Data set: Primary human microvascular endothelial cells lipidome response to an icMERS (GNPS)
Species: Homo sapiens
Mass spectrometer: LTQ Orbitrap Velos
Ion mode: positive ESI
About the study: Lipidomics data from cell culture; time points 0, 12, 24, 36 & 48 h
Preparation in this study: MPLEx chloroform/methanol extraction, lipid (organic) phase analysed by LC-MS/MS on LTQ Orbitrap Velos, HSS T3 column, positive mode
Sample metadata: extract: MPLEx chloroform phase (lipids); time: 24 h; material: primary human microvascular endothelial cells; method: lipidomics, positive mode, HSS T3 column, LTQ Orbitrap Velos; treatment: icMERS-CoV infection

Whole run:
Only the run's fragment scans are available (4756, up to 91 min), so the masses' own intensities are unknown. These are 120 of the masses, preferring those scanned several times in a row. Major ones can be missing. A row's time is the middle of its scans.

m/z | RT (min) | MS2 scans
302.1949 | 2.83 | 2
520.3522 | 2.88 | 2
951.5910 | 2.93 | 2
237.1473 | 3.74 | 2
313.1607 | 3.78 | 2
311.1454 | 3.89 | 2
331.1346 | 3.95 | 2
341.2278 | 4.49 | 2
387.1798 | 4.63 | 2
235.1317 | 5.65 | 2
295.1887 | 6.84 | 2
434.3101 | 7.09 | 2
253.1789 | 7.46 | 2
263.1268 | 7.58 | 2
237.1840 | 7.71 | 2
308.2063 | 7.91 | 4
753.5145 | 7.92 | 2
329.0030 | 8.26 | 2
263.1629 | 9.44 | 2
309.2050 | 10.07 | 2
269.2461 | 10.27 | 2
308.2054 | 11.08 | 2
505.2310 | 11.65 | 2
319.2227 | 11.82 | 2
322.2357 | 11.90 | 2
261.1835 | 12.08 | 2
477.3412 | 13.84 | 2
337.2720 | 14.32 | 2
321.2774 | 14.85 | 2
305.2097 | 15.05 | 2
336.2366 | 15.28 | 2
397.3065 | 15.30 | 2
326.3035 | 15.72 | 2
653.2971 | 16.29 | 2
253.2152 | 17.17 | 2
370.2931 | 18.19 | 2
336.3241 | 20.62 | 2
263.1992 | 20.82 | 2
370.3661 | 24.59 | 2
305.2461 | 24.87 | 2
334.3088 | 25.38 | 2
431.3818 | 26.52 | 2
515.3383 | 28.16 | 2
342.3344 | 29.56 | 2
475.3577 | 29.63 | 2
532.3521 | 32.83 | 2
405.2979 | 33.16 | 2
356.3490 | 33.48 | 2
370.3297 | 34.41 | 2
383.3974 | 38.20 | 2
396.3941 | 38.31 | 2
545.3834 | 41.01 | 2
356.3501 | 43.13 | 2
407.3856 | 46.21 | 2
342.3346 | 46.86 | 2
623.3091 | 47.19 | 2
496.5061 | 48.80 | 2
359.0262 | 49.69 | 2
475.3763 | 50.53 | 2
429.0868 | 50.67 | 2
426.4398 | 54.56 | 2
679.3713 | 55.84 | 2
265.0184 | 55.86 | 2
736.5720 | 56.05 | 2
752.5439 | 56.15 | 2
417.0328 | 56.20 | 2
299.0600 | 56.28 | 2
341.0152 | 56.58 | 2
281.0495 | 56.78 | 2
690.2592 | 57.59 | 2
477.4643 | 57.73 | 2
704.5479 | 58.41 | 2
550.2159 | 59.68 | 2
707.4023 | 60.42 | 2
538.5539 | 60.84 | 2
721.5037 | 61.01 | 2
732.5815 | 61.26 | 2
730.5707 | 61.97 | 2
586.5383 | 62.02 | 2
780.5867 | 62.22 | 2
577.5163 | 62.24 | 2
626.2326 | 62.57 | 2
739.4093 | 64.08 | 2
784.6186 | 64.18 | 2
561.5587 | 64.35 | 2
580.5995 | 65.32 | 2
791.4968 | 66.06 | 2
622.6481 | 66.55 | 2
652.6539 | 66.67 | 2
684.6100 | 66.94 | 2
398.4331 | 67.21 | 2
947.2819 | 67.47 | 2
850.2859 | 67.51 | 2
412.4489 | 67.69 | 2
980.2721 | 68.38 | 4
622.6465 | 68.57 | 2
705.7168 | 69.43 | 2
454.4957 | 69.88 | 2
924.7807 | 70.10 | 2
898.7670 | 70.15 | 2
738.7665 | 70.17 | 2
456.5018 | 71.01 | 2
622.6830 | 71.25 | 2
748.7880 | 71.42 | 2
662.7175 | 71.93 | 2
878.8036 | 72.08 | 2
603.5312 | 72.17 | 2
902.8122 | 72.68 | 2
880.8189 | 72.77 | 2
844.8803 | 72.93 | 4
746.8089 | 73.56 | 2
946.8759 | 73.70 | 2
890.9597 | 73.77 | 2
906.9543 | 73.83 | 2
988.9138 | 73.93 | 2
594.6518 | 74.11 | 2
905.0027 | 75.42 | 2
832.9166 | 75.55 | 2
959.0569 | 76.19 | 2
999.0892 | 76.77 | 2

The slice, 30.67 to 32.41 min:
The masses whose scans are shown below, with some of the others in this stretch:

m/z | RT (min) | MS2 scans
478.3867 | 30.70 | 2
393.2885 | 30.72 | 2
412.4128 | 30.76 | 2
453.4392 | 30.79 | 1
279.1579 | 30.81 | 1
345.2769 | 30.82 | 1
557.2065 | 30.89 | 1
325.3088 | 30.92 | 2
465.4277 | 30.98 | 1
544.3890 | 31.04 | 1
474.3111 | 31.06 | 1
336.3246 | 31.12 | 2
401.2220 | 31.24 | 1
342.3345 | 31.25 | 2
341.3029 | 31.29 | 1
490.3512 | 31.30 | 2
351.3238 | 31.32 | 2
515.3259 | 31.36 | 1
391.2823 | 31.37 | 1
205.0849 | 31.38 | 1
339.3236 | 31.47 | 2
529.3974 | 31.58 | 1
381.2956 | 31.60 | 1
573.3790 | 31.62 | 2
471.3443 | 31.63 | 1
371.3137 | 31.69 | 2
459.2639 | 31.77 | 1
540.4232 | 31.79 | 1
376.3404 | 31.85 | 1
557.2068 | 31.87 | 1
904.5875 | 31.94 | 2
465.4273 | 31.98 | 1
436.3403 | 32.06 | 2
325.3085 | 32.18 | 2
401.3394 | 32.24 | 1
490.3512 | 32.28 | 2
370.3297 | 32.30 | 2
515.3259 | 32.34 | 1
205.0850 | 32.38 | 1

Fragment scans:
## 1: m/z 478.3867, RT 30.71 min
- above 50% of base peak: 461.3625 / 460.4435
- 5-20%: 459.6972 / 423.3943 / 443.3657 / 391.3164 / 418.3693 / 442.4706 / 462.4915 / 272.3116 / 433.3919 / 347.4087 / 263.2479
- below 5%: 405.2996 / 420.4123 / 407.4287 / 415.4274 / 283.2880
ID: Best ion formula, uncertain: C29H52NO4+.

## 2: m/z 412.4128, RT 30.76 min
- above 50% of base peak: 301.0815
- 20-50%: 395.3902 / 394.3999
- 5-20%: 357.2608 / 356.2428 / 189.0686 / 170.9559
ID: Best ion formula, uncertain: C26H54NO2+.

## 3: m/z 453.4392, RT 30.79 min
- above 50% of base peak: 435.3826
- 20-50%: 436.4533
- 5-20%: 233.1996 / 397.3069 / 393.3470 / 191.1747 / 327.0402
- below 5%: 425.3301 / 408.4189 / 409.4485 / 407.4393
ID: The ion is C28H57N2O2+. A better scan would help confirm this. Much of the strong signal is not assigned to this ion.

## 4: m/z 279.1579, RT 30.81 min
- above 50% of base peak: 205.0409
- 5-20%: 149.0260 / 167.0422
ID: Best ion formula, uncertain: C16H23O4+. Much of the strong signal is not assigned to this ion.

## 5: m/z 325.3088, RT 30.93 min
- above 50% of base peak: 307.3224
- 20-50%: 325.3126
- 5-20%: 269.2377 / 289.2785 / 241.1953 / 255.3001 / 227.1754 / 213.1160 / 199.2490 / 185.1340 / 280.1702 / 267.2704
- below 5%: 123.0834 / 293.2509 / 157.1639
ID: The ion is C21H41O2+. A better scan would help confirm this. Much of the strong signal is not assigned to this ion.

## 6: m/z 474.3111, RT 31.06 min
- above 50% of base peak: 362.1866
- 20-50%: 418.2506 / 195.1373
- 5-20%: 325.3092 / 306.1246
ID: Ranked ion formulas (unconfirmed): C28H45NO3P+ 0.24.

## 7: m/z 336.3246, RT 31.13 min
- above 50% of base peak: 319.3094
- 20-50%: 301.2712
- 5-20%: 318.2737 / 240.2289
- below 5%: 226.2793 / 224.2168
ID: The ion is C22H42NO+. A better scan would help confirm this. Much of the strong signal is not assigned to this ion.

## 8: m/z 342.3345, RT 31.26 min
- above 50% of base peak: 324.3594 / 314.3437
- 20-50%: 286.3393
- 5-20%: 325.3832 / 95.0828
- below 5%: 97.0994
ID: Best ion formula, uncertain: C21H44NO2+. A better scan would help confirm this.

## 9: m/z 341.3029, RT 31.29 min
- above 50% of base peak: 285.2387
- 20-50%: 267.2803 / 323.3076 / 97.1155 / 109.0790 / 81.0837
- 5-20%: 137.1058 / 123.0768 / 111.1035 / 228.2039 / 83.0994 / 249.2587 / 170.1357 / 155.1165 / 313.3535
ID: Best ion formula, uncertain: C21H41O3+. A better scan would help confirm this.

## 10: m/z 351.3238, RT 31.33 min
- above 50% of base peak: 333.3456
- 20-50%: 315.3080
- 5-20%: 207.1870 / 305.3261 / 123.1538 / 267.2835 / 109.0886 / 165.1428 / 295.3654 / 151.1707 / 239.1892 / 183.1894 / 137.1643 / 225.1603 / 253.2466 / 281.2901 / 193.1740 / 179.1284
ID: The ion is C23H43O2+. A better scan would help confirm this. Much of the strong signal is not assigned to this ion.

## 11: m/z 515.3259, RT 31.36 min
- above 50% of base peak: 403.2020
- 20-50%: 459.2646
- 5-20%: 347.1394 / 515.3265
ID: Likely formula C31H47O4P ([M+H]+, ion C31H48O4P+). Estimated probability 0.85.
Fragment ions:
- 347.1394 C19H24O4P+
- 403.2020 C23H32O4P+
- 459.2646 C27H40O4P+
- 515.3265 C31H48O4P+ precursor

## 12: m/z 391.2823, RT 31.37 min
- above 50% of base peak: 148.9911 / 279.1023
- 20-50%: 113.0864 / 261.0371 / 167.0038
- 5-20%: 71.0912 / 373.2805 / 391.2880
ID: Best ion formula, uncertain: C24H39O4+. A better scan would help confirm this. Much of the strong signal is not assigned to this ion.

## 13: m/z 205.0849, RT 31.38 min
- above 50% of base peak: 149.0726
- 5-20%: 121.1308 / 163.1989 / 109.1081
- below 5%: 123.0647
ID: Best ion formula, uncertain: C12H13O3+. A better scan would help confirm this. Much of the strong signal is not assigned to this ion.

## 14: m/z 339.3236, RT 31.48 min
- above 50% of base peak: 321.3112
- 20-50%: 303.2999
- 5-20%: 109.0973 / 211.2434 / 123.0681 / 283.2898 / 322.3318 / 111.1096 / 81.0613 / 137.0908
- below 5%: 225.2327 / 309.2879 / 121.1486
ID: Best ion formula, uncertain: C22H43O2+.

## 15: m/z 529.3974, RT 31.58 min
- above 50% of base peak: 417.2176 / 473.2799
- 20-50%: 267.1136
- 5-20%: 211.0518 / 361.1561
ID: The ion is C32H53N2O4+. This ion alone may not settle the call. Much of the strong signal is not assigned to this ion.

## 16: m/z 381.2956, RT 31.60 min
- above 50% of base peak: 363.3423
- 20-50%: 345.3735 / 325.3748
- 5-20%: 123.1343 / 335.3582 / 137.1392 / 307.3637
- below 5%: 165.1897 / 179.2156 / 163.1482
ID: Best ion formula, uncertain: C21H42NaO4+. A better scan would help confirm this.

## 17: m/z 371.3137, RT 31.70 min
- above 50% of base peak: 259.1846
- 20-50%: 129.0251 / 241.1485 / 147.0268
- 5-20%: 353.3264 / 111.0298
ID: The ion is C22H43O4+. A better scan would help confirm this. Much of the strong signal is not assigned to this ion.

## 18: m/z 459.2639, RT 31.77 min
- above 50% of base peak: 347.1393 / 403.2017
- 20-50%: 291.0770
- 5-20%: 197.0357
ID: Best ion formula, uncertain: C27H40O4P+. Estimated probability 0.54.
Fragment ions:
- 197.0357 C9H10O3P+
- 291.0770 C15H16O4P+
- 347.1393 C19H24O4P+
- 403.2017 C23H32O4P+

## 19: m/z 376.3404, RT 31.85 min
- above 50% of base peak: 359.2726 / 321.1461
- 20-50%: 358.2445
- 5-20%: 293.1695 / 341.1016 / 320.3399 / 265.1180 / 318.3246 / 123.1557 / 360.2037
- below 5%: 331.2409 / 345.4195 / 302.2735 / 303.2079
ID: Best ion formula, uncertain: C21H46NO4+. A better scan would help confirm this.

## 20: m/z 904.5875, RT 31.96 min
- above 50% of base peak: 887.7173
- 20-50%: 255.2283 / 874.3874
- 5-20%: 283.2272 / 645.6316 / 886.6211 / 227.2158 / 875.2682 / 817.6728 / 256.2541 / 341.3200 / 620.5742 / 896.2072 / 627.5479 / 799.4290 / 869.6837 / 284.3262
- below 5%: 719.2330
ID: Best ion formula, uncertain: C47H87NO13P+. Much of the strong signal is not assigned to this ion.

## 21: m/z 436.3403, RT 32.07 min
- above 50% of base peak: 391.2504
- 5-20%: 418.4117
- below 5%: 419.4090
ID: Best ion formula, uncertain: C26H46NO4+. A better scan would help confirm this. Much of the strong signal is not assigned to this ion.

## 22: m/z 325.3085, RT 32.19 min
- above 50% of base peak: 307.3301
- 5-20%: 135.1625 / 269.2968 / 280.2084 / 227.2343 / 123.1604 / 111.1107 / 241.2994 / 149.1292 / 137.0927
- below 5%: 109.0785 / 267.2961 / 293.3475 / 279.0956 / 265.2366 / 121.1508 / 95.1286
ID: The ion is C21H41O2+. A better scan would help confirm this.

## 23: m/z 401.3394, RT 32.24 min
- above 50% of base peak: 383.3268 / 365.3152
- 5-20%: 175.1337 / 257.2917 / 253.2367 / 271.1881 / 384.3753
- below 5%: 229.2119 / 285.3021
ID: Likely formula C27H44O2 ([M+H]+, ion C27H45O2+).

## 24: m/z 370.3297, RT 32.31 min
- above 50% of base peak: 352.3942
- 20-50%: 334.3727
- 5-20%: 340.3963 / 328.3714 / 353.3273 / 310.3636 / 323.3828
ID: Best ion formula, uncertain: C22H44NO3+. Much of the strong signal is not assigned to this ion.

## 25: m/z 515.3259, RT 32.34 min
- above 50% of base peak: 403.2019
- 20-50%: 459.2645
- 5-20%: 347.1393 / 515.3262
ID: Likely formula C31H47O4P ([M+H]+, ion C31H48O4P+). Estimated probability 0.85.
Fragment ions:
- 347.1393 C19H24O4P+
- 403.2019 C23H32O4P+
- 459.2645 C27H40O4P+
- 515.3262 C31H48O4P+ precursor

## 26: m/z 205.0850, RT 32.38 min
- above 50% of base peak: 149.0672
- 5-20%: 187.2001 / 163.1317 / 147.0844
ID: Best ion formula, uncertain: C12H13O3+. A better scan would help confirm this. Much of the strong signal is not assigned to this ion.

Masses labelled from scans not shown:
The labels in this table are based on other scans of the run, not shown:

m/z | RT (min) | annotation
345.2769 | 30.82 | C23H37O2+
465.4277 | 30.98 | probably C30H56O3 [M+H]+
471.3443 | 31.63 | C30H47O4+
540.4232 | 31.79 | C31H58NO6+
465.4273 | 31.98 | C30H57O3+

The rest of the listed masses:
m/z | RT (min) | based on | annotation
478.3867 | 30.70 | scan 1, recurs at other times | tentatively C29H52NO4+ (perhaps background, or a peak's tail)
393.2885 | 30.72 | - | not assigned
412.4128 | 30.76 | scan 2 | tentatively C26H54NO2+
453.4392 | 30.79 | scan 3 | probably C28H57N2O2+ (the spectrum may be mixed)
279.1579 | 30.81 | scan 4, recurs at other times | tentatively C16H23O4+ (the spectrum may be mixed) (perhaps background, or a peak's tail)
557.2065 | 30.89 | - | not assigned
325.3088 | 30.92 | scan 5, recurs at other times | probably C21H41O2+ (the spectrum may be mixed) (perhaps background, or a peak's tail)
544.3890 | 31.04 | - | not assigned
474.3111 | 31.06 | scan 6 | not assigned
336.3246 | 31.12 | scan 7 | probably C22H42NO+ (the spectrum may be mixed)
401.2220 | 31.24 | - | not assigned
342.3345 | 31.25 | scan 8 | tentatively C21H44NO2+
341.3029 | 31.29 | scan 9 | tentatively C21H41O3+
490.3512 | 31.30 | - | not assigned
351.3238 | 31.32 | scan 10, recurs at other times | probably C23H43O2+ (the spectrum may be mixed) (perhaps background, or a peak's tail)
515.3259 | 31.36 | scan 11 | probably C31H47O4P [M+H]+
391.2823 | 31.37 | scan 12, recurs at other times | tentatively C24H39O4+ (the spectrum may be mixed) (perhaps background, or a peak's tail)
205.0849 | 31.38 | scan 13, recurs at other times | tentatively C12H13O3+ (the spectrum may be mixed) (perhaps background, or a peak's tail)
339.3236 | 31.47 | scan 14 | tentatively C22H43O2+
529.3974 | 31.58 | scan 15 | probably C32H53N2O4+ (the spectrum may be mixed)
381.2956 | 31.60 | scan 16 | tentatively C21H42NaO4+
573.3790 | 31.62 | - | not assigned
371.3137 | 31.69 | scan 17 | probably C22H43O4+ (the spectrum may be mixed)
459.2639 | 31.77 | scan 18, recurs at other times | tentatively C27H40O4P+ (perhaps background, or a peak's tail)
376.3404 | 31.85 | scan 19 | tentatively C21H46NO4+
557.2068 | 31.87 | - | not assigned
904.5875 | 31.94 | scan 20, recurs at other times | tentatively C47H87NO13P+ (the spectrum may be mixed) (perhaps background, or a peak's tail)
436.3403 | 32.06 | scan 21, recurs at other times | tentatively C26H46NO4+ (the spectrum may be mixed) (perhaps background, or a peak's tail)
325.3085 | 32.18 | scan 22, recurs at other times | probably C21H41O2+ (perhaps background, or a peak's tail)
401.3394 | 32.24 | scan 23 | probably C27H44O2 [M+H]+
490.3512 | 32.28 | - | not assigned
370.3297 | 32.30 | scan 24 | tentatively C22H44NO3+ (the spectrum may be mixed)
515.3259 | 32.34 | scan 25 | probably C31H47O4P [M+H]+
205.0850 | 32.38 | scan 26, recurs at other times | tentatively C12H13O3+ (the spectrum may be mixed) (perhaps background, or a peak's tail)